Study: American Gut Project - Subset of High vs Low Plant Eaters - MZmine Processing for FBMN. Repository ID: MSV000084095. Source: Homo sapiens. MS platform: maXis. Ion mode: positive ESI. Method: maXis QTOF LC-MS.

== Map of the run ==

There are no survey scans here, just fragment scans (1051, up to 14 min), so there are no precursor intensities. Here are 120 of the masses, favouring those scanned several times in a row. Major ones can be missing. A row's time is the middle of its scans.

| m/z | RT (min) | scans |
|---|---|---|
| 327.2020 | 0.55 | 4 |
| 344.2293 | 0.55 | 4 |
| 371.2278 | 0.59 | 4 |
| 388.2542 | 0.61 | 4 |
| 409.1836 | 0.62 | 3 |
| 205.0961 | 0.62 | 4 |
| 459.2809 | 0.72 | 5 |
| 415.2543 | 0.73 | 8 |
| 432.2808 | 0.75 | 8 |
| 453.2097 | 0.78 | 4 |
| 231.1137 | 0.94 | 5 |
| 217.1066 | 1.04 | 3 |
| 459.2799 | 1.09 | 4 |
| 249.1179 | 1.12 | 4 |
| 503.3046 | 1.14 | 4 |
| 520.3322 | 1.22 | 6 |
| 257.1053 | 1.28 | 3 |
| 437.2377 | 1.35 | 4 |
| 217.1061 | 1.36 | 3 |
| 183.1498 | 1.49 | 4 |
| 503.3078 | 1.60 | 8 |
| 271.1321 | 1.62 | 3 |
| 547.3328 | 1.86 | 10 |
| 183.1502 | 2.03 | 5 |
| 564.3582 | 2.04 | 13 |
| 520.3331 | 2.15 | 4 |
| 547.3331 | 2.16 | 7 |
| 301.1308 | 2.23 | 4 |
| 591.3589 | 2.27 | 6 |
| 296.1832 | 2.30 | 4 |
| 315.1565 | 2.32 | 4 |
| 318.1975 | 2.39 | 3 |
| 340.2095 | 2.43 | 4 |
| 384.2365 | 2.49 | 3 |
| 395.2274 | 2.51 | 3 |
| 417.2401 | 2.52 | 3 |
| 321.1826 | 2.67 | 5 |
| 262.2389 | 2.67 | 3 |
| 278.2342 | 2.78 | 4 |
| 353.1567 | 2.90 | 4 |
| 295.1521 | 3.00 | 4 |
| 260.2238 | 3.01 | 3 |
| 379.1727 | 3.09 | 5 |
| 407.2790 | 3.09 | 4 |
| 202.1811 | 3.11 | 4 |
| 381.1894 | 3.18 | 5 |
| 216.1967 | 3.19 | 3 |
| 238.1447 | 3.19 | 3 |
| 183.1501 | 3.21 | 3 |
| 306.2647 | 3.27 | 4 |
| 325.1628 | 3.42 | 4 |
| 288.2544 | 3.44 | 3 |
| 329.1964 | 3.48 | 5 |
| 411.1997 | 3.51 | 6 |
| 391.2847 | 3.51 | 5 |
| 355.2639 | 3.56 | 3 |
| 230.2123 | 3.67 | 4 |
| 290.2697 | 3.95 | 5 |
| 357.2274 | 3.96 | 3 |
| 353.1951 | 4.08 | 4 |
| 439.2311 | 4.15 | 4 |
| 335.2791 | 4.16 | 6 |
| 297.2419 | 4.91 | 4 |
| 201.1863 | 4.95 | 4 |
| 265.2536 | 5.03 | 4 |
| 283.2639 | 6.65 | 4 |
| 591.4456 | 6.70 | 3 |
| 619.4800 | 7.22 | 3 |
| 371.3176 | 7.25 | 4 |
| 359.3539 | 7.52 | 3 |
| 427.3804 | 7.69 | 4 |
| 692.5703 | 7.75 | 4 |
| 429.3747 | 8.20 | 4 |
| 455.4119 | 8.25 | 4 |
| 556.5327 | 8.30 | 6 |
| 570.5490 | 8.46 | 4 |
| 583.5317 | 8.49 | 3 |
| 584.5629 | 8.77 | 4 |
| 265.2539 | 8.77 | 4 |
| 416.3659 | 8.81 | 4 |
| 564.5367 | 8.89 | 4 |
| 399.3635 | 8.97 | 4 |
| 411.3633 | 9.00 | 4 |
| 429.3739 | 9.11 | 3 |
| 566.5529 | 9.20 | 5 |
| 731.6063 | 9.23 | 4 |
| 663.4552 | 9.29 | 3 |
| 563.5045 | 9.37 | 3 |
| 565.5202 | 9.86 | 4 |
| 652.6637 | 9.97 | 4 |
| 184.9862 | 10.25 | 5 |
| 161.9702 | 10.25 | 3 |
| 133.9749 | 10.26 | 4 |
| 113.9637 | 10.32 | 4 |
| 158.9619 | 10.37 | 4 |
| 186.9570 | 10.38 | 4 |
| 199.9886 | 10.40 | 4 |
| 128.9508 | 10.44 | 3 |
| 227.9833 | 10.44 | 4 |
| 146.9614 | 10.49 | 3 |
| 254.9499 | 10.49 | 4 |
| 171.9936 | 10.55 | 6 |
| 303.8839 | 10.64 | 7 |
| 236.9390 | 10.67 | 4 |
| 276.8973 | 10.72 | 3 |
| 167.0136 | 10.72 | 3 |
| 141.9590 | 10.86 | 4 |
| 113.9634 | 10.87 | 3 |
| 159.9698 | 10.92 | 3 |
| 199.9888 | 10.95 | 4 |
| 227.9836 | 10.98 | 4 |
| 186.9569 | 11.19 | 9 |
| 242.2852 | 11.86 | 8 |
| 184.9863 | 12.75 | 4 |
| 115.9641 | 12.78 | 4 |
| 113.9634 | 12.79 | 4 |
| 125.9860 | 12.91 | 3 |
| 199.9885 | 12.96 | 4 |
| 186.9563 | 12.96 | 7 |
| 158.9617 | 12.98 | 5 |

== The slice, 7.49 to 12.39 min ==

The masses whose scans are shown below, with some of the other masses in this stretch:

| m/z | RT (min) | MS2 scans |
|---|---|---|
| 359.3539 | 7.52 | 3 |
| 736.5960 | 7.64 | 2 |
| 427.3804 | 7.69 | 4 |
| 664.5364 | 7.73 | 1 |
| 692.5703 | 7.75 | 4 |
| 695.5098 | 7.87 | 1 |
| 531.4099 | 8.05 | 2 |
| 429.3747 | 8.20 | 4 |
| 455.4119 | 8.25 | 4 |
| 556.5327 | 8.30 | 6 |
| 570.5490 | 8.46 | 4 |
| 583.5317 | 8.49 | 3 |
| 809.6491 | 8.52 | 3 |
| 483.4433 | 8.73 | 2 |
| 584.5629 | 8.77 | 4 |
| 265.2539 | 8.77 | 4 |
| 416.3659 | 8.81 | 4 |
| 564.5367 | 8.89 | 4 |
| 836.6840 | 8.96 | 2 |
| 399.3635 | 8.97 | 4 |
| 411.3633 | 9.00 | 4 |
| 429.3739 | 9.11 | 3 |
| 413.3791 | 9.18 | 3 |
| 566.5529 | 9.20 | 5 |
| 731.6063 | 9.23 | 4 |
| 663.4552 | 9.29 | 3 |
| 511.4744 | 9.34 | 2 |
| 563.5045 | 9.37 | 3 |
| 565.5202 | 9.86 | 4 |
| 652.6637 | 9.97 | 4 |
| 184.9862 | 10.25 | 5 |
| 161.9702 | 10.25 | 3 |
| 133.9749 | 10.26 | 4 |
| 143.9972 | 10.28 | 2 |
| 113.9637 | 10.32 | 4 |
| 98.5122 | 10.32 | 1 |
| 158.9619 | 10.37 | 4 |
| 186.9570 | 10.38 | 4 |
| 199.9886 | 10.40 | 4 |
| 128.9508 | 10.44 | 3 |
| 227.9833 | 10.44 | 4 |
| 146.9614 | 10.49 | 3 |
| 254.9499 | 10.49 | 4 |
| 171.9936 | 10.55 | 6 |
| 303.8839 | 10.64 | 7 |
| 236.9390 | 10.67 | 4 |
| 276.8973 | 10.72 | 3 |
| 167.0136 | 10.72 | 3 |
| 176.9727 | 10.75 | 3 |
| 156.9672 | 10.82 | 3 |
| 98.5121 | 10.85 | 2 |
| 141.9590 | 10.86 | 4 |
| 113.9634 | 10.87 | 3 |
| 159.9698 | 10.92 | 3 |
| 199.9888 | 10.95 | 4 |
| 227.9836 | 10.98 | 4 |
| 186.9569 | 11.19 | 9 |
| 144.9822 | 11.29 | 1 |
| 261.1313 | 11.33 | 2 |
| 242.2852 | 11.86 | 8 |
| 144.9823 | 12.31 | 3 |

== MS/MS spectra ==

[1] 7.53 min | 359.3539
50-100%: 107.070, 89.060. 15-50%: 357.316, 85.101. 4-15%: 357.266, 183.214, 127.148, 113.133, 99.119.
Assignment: Likely formula C22H46O3 ([M+H]+, ion C22H47O3+). Confidence 0.97.
Candidates for C22H46O3 [M+H]+, with the chance of each:
2-(2-octadecoxyethoxy)ethanol, CCCCCCCCCCCCCCCCCCOCCOCCO (0.42)
2-[2-(16-methylheptadecoxy)ethoxy]ethanol, CC(C)CCCCCCCCCCCCCCCOCCOCCO (0.06)
something else (0.52)
Peaks:
85.101 = C6H13+
107.070 = C4H11O3+
113.133 = C8H17+
127.148 = C9H19+

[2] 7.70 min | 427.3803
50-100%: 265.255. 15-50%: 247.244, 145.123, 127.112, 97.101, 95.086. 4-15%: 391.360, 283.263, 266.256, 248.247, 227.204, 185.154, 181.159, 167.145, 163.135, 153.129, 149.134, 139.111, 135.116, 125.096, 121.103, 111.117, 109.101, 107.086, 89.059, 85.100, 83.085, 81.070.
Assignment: Likely formula C26H50O4 ([M+H]+, ion C26H51O4+). Confidence 0.98. Likely class: Fatty Acyls.
Candidates for C26H50O4 [M+H]+, with the chance of each:
FAHFA 26:0, CCCCCCCCCC(CCCCCCCC(=O)O)OC(=O)CCCCCCC (0.19)
12-octanoyloxyoctadecanoic acid, CCCCCCCC(=O)OC(CCCCCC)CCCCCCCCCCC(=O)O (0.16)
something else (0.65)
Peaks:
81.070 = C6H9+
83.085 = C6H11+
85.100 = C6H13+
95.086 = C7H11+
97.101 = C7H13+
107.086 = C8H11+
109.101 = C8H13+
111.117 = C8H15+
121.103 = C9H13+
125.096 = C8H13O+
127.112 = C8H15O+
135.116 = C10H15+
139.111 = C9H15O+
145.123 = C8H17O2+
149.134 = C11H17+
153.129 = C10H17O+
181.159 = C12H21O+
185.154 = C11H21O2+
265.255 = C18H33O+
283.263 = C18H35O2+
391.360 = C26H47O2+

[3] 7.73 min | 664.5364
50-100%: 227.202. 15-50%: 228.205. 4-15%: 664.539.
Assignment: Likely formula C36H70O9 ([M+NH4]+, ion C36H74NO9+). Confidence 0.93.
Peaks:
227.202 = C14H27O2+
664.539 = precursor

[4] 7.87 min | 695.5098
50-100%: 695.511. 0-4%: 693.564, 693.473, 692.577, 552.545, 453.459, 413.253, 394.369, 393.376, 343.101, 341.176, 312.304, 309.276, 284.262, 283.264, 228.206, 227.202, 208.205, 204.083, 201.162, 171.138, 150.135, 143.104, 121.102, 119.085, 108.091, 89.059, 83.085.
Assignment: By mass alone: 121.102 C9H13+, 89.059 C4H9O2+, 83.085 C6H11+. Often a marker: 89.059 (polyethylene glycol unit); isomers are possible. No formula scored well. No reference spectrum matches.

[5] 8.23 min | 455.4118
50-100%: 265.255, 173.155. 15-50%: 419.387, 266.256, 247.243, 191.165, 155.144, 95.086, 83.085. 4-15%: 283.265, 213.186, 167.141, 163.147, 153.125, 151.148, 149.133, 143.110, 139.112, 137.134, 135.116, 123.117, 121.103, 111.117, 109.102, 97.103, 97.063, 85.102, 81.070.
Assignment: Likely formula C28H54O4 ([M+H]+, ion C28H55O4+). Confidence 0.97. Likely class: Fatty Acyls.
Candidates for C28H54O4 [M+H]+, with the chance of each:
12-decanoyloxyoctadecanoic acid, CCCCCCCCCC(=O)OC(CCCCCC)CCCCCCCCCCC(=O)O (0.11)
FAHFA 28:0, CCCCCCCCCC(=O)OC(CCCCCCCCC)CCCCCCCC(=O)O (0.10)
something else (0.79)
Peaks:
81.070 = C6H9+
83.085 = C6H11+
85.102 = C6H13+
95.086 = C7H11+
97.103 = C7H13+
109.102 = C8H13+
111.117 = C8H15+
121.103 = C9H13+
123.117 = C9H15+
135.116 = C10H15+
139.112 = C9H15O+
149.133 = C11H17+
151.148 = C11H19+
155.144 = C10H19O+
163.147 = C12H19+
173.155 = C10H21O2+
191.165 = C10H23O3+
213.186 = C13H25O2+
247.243 = C18H31+
265.255 = C18H33O+
283.265 = C18H35O2+
419.387 = C28H51O2+

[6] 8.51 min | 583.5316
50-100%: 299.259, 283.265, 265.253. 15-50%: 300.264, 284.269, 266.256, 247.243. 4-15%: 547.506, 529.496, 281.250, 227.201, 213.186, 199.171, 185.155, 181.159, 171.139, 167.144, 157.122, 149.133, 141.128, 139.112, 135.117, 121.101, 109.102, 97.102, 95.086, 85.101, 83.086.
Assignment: Likely formula C36H70O5 ([M+H]+, ion C36H71O5+). Confidence 0.96. Likely class: Fatty Acyls.
Candidates for C36H70O5 [M+H]+, with the chance of each:
12-(12-hydroxyoctadecanoyloxy)octadecanoic acid, CCCCCCC(O)CCCCCCCCCCC(=O)OC(CCCCCC)CCCCCCCCCCC(=O)O (0.13)
12-(7-hydroxyoctadecanoyloxy)octadecanoic acid, CCCCCCCCCCCC(O)CCCCCC(=O)OC(CCCCCC)CCCCCCCCCCC(=O)O (0.06)
something else (0.81)
Peaks:
83.086 = C6H11+
85.101 = C6H13+
95.086 = C7H11+
97.102 = C7H13+
109.102 = C8H13+
121.101 = C9H13+
135.117 = C10H15+
139.112 = C9H15O+
141.128 = C9H17O+
149.133 = C11H17+
157.122 = C9H17O2+
167.144 = C11H19O+
171.139 = C10H19O2+
181.159 = C12H21O+
185.155 = C11H21O2+
199.171 = C12H23O2+
213.186 = C13H25O2+
227.201 = C14H27O2+
247.243 = C18H31+
265.253 = C18H33O+
281.250 = C18H33O2+
283.265 = C18H35O2+
299.259 = C18H35O3+
529.496 = C36H65O2+
547.506 = C36H67O3+

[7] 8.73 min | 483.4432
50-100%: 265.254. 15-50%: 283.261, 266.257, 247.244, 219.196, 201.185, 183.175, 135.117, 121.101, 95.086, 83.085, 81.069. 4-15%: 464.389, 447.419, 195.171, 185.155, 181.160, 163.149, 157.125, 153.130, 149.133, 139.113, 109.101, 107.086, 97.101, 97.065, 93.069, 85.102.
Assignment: Likely formula C30H58O4 ([M+H]+, ion C30H59O4+). Confidence 0.99. Likely class: Fatty Acyls.
Candidates for C30H58O4 [M+H]+, with the chance of each:
10-dodecanoyloxyoctadecanoic acid, CCCCCCCCCCCC(=O)OC(CCCCCCCC)CCCCCCCCC(=O)O (0.16)
12-dodecanoyloxyoctadecanoic acid, CCCCCCCCCCCC(=O)OC(CCCCCC)CCCCCCCCCCC(=O)O (0.08)
11-dodecanoyloxyoctadecanoic acid, CCCCCCCCCCCC(=O)OC(CCCCCCC)CCCCCCCCCC(=O)O (0.04)
FAHFA 30:0, CCCCCCCCCCCC(=O)OC(CCCCCCCCC)CCCCCCCC(=O)O (0.04)
13-dodecanoyloxyoctadecanoic acid, CCCCCCCCCCCC(=O)OC(CCCCC)CCCCCCCCCCCC(=O)O (0.03)
something else (0.65)
Peaks:
81.069 = C6H9+
83.085 = C6H11+
85.102 = C6H13+
93.069 = C7H9+
95.086 = C7H11+
97.065 = C6H9O+
97.101 = C7H13+
107.086 = C8H11+
109.101 = C8H13+
121.101 = C9H13+
135.117 = C10H15+
139.113 = C9H15O+
149.133 = C11H17+
163.149 = C12H19+
181.160 = C12H21O+
183.175 = C12H23O+
185.155 = C11H21O2+
201.185 = C12H25O2+
219.196 = C12H27O3+
247.244 = C18H31+
265.254 = C18H33O+
283.261 = C18H35O2+
447.419 = C30H55O2+

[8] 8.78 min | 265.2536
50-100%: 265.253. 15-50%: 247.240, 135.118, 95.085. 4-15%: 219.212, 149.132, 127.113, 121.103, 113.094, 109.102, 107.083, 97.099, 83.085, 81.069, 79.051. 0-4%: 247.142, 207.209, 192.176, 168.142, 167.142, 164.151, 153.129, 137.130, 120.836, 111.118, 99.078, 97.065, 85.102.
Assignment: Composition C18H33O+; not identified further. A better scan would help confirm this. Confidence 0.98.
Peaks:
81.069 = C6H9+
83.085 = C6H11+
85.102 = C6H13+
95.085 = C7H11+
97.065 = C6H9O+
109.102 = C8H13+
111.118 = C8H15+
135.118 = C10H15+
149.132 = C11H17+
153.129 = C10H17O+
167.142 = C11H19O+
219.212 = C16H27+
265.253 = precursor

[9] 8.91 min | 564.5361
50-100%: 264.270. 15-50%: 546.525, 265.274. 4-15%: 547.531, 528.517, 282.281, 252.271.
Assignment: Lipid: Cer 18:1;O2/18:1 (C36H69NO3, [M+H]+).
Peaks:
252.271 = C17H34N+
264.270 = C18H34N+
282.281 = C18H36NO+
528.517 = C36H66NO+
546.525 = C36H68NO2+

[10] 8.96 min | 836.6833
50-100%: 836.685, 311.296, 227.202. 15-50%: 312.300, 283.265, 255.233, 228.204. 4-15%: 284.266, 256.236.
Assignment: [M+NH4]+ of C46H90O11; a weak lead is CCCCCCCCCCCCCCCCCC(=O)OCCOCCOCCOCCOCCOCCOCCOCCOC(=O)CCCCCCCCCCC or something close to it. Confidence 0.52.
Peaks:
227.202 = C14H27O2+
255.233 = C16H31O2+
283.265 = C18H35O2+
311.296 = C20H39O2+
836.685 = precursor

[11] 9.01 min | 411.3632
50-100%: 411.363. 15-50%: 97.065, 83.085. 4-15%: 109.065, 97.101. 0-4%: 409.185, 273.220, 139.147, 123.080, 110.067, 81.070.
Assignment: Composition C29H47O+; not identified further. Confidence 1.00. Likely class: Steroids and steroid derivatives.
Peaks:
81.070 = C6H9+
83.085 = C6H11+
97.065 = C6H9O+
97.101 = C7H13+
109.065 = C7H9O+
123.080 = C8H11O+
139.147 = C10H19+
273.220 = C19H29O+
411.363 = precursor

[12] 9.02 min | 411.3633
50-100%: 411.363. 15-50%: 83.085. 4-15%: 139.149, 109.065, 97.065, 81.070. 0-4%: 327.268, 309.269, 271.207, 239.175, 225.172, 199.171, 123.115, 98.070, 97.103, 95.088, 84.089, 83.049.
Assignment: Likely formula C29H46O ([M+H]+, ion C29H47O+). Confidence 0.95. Likely class: Steroids and steroid derivatives.
Candidates for C29H46O [M+H]+, with the chance of each:
Stigmasta-4,22-dien-3-one, CCC(C=CC(C)C1CCC2C3CCC4=CC(=O)CCC4(C)C3CCC12C)C(C)C (0.49)
C=C(C)C(C)(C)CCC(C)C1CCC2C3CCC4=CC(=O)CCC4(C)C3CCC12C (0.04)
CCC(=CCC(C)C)C(C)C1CCC2C3CCC4=CC(=O)CCC4(C)C3CCC12C (0.04)
something else (0.43)
Peaks:
81.070 = C6H9+
83.049 = C5H7O+
83.085 = C6H11+
97.065 = C6H9O+
97.103 = C7H13+
109.065 = C7H9O+
123.115 = C9H15+
139.149 = C10H19+
271.207 = C19H27O+
327.268 = C23H35O+
411.363 = precursor

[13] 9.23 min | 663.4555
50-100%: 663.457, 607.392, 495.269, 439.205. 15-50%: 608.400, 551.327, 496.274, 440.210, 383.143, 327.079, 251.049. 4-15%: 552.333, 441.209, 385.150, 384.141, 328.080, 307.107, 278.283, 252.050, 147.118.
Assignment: Level 3: C42H63O4P | [M+H]+ | Tris(2,4-di-tert-butylphenyl)phosphate or isomer | C(C)(C)(C)c1ccc(OP(=O)(Oc2ccc(C(C)(C)C)cc2C(C)(C)C)Oc2ccc(C(C)(C)C)cc2C(C)(C)C)c(C(C)(C)C)c1. (Organic acids and derivatives > Organic phosphoric acids and derivatives).
Peaks:
383.143 = C22H24O4P+
439.205 = C26H32O4P+
495.269 = C30H40O4P+
551.327 = C34H48O4P+
607.392 = C38H56O4P+
663.457 = precursor

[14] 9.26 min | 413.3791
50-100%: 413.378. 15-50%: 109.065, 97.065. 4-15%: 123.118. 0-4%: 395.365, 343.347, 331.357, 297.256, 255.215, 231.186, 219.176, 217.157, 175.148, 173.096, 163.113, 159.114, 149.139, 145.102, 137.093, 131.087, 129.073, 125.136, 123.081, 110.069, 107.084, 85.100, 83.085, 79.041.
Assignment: Best ion formula, uncertain: C29H49O+. Confidence 0.82. Likely class: Steroids and steroid derivatives.
Peaks:
83.085 = C6H11+
85.100 = C6H13+
97.065 = C6H9O+
107.084 = C8H11+
109.065 = C7H9O+
123.081 = C8H11O+
123.118 = C9H15+
131.087 = C10H11+
145.102 = C11H13+
163.113 = C11H15O+
173.096 = C12H13O+
175.148 = C13H19+
219.176 = C15H23O+
297.256 = C22H33+
395.365 = C29H47+
413.378 = precursor

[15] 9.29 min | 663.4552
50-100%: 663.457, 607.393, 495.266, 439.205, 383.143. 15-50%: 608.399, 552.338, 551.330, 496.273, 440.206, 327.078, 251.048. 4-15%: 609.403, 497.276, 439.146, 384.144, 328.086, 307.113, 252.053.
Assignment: C42H63O4P, seen as [M+H]+. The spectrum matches Tris(2,4-di-tert-butylphenyl)phosphate, CC(C)(C)c1ccc(OP(=O)(Oc2ccc(C(C)(C)C)cc2C(C)(C)C)Oc2ccc(C(C)(C)C)cc2C(C)(C)C)c(C(C)(C)C)c1 (MSI level 2). Class: Organic acids and derivatives > Organic phosphoric acids and derivatives.
Peaks:
383.143 = C22H24O4P+
439.205 = C26H32O4P+
495.266 = C30H40O4P+
551.330 = C34H48O4P+
607.393 = C38H56O4P+
663.457 = precursor

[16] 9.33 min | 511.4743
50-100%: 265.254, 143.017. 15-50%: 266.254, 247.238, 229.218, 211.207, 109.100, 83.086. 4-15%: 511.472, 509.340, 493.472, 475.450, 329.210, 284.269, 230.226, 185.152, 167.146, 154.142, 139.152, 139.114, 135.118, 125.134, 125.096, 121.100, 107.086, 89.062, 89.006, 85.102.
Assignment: Best ion formula, uncertain: C32H63O4+. Much of the strong signal is not assigned to this ion.

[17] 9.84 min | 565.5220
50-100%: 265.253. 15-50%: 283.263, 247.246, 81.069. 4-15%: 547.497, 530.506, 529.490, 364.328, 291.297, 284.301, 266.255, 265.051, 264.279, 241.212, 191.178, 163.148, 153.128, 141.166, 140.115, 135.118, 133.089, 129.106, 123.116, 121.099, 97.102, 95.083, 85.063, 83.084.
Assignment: Composition C36H69O4+; not identified further. Confidence 0.94. Likely class: Fatty Acyls.
Peaks:
81.069 = C6H9+
83.084 = C6H11+
97.102 = C7H13+
123.116 = C9H15+
135.118 = C10H15+
153.128 = C10H17O+
163.148 = C12H19+
191.178 = C14H23+
265.253 = C18H33O+
283.263 = C18H35O2+

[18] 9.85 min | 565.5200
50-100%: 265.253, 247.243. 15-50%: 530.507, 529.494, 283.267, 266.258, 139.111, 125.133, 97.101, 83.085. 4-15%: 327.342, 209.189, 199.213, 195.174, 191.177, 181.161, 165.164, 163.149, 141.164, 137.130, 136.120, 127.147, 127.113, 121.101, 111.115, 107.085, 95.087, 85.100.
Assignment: Composition C36H69O4+; not identified further. Confidence 0.95.
Peaks:
83.085 = C6H11+
85.100 = C6H13+
95.087 = C7H11+
97.101 = C7H13+
107.085 = C8H11+
121.101 = C9H13+
125.133 = C9H17+
127.113 = C8H15O+
127.147 = C9H19+
139.111 = C9H15O+
141.164 = C10H21+
163.149 = C12H19+
165.164 = C12H21+
195.174 = C13H23O+
209.189 = C14H25O+
247.243 = C18H31+
265.253 = C18H33O+
529.494 = C36H65O2+

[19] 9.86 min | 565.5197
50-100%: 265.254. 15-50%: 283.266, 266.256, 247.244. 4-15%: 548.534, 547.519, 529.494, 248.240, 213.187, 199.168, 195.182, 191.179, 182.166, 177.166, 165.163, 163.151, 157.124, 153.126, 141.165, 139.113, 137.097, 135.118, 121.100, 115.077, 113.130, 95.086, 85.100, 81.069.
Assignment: Composition C36H69O4+; not identified further. Confidence 1.00. Likely class: Fatty Acyls.
Peaks:
81.069 = C6H9+
85.100 = C6H13+
95.086 = C7H11+
115.077 = C6H11O2+
121.100 = C9H13+
135.118 = C10H15+
137.097 = C9H13O+
141.165 = C10H21+
153.126 = C10H17O+
165.163 = C12H21+
191.179 = C14H23+
199.168 = C12H23O2+
247.244 = C18H31+
265.254 = C18H33O+
283.266 = C18H35O2+
529.494 = C36H65O2+

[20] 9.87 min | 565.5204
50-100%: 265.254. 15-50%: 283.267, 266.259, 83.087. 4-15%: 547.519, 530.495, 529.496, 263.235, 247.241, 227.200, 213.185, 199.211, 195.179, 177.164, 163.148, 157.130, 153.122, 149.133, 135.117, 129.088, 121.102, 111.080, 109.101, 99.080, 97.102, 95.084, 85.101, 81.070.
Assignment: Composition C36H69O4+; not identified further. Confidence 1.00. Likely class: Fatty Acyls.
Peaks:
81.070 = C6H9+
83.087 = C6H11+
85.101 = C6H13+
97.102 = C7H13+
99.080 = C6H11O+
109.101 = C8H13+
111.080 = C7H11O+
121.102 = C9H13+
135.117 = C10H15+
149.133 = C11H17+
163.148 = C12H19+
177.164 = C13H21+
213.185 = C13H25O2+
227.200 = C14H27O2+
247.241 = C18H31+
263.235 = C18H31O+
265.254 = C18H33O+
529.496 = C36H65O2+

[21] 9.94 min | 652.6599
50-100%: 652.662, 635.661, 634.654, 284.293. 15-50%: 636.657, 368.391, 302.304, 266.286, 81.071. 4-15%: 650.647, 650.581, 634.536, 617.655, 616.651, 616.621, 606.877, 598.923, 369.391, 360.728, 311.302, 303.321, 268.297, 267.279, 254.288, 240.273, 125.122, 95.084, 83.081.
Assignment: Level 3: C42H85NO3 | [M+H]+ | Cer 42:0;O2 or isomer. (ceramide).
Peaks:
95.084 = C7H11+
266.286 = C18H36N+
284.293 = C18H38NO+
302.304 = C18H40NO2+
368.391 = C24H50NO+
634.654 = C42H84NO2+
652.662 = precursor

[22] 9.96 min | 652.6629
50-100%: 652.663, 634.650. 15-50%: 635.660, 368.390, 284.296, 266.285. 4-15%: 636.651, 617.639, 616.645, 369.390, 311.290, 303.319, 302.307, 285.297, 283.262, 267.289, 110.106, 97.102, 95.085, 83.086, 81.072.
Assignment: [M+H]+ of C42H85NO3. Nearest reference: Cer 42:0;O2; the fit is partial. Compound class: ceramide.
Peaks:
95.085 = C7H11+
97.102 = C7H13+
266.285 = C18H36N+
284.296 = C18H38NO+
302.307 = C18H40NO2+
368.390 = C24H50NO+
634.650 = C42H84NO2+
652.663 = precursor

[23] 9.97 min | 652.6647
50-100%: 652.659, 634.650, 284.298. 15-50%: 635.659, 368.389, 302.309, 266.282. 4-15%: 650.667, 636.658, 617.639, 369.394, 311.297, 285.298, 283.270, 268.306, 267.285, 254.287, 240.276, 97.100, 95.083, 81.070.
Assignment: [M+H]+ of C42H85NO3. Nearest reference: Cer 42:0;O2; the fit is partial. Class: ceramide.
Peaks:
97.100 = C7H13+
254.287 = C17H36N+
284.298 = C18H38NO+
368.389 = C24H50NO+
634.650 = C42H84NO2+
652.659 = precursor

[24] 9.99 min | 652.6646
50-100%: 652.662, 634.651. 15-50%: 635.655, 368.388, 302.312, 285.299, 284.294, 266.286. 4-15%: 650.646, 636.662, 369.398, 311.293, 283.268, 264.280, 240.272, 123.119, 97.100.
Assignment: C42H85NO3, [M+H]+: Cer 42:0;O2 or an isomer (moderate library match). Only the total of carbons and double bonds is known. (ceramide).
Peaks:
97.100 = C7H13+
266.286 = C18H36N+
284.294 = C18H38NO+
368.388 = C24H50NO+
634.651 = C42H84NO2+
652.662 = precursor

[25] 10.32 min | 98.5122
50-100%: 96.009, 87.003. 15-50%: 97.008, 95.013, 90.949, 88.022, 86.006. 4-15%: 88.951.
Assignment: No formula scored well. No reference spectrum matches.

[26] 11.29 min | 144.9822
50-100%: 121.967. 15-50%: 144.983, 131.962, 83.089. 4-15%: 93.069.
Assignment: Best ion formula, uncertain: C2H7ClO3P+. Much of the strong signal is not assigned to this ion.

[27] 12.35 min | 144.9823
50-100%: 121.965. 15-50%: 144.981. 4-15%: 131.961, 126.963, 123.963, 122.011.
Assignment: Reads as inorganic or metal-containing ion. Confidence 0.80.

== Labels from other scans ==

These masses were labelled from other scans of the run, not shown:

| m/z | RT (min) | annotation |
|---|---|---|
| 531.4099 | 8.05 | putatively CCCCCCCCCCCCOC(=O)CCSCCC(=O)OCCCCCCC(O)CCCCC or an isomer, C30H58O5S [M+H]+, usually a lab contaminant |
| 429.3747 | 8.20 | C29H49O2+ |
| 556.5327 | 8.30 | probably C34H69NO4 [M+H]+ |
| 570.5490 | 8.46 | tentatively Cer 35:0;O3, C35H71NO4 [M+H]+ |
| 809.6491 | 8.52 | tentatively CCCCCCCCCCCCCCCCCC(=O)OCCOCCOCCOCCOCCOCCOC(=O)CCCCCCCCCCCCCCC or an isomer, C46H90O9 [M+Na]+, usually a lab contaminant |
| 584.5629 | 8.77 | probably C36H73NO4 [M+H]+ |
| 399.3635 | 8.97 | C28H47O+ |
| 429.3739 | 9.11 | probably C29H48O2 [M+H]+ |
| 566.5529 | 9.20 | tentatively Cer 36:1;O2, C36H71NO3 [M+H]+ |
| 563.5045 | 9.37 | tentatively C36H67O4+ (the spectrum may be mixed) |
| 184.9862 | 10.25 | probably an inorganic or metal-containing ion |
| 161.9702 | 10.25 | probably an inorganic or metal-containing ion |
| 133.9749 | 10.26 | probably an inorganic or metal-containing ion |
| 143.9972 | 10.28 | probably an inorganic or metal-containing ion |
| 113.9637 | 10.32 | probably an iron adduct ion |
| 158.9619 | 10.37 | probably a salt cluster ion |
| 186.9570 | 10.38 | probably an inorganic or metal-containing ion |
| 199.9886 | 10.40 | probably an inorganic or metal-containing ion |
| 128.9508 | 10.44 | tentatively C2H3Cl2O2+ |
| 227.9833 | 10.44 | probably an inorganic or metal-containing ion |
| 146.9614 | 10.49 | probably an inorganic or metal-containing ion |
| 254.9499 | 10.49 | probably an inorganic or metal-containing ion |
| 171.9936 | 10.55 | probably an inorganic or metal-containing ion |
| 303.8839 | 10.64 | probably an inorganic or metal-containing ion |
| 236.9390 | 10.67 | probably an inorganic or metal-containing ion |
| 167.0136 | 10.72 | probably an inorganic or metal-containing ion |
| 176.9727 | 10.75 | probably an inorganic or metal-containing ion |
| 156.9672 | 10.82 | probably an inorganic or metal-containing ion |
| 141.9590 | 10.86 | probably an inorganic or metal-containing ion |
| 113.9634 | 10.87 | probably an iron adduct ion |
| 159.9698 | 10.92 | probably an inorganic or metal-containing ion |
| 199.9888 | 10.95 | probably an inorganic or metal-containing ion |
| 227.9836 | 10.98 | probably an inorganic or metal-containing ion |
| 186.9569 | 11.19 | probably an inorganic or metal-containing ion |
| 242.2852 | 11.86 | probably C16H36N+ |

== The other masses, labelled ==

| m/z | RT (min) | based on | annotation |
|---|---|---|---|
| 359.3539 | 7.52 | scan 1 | probably C22H46O3 [M+H]+ |
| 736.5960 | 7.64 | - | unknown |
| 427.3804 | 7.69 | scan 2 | probably C26H50O4 [M+H]+ |
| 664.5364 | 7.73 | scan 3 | probably C36H70O9 [M+NH4]+ |
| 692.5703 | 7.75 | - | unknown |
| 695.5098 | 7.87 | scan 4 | unknown |
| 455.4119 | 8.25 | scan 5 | probably C28H54O4 [M+H]+ |
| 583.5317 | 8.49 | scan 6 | probably C36H70O5 [M+H]+ |
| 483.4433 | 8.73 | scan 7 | probably C30H58O4 [M+H]+ |
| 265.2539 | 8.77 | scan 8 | probably C18H33O+ |
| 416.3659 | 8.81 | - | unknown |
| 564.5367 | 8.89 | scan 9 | Cer 18:1;O2/18:1, C36H69NO3 [M+H]+ |
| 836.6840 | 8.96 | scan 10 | tentatively CCCCCCCCCCCCCCCCCC(=O)OCCOCCOCCOCCOCCOCCOCCOCCOC(=O)CCCCCCCCCCC or an isomer, C46H90O11 [M+NH4]+, usually a lab contaminant |
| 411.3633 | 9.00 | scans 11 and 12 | probably C29H46O [M+H]+ |
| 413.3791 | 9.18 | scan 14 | tentatively C29H49O+ |
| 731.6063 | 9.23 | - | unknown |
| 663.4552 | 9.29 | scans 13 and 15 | putatively Tris(2,4-di-tert-butylphenyl)phosphate, C42H63O4P [M+H]+, usually a lab contaminant |
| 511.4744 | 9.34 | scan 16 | tentatively C32H63O4+ (the spectrum may be mixed) |
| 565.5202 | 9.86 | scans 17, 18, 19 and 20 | C36H69O4+ |
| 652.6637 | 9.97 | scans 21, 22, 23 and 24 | tentatively Cer 42:0;O2 or an isomer, C42H85NO3 [M+H]+ |
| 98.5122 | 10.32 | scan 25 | unknown |
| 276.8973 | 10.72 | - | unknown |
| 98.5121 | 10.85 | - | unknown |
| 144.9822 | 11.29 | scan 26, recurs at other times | tentatively C2H7ClO3P+ (the spectrum may be mixed) (perhaps background, or a peak's tail) |
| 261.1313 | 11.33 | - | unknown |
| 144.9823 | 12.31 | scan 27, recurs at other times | probably an inorganic or metal-containing ion (perhaps background, or a peak's tail) |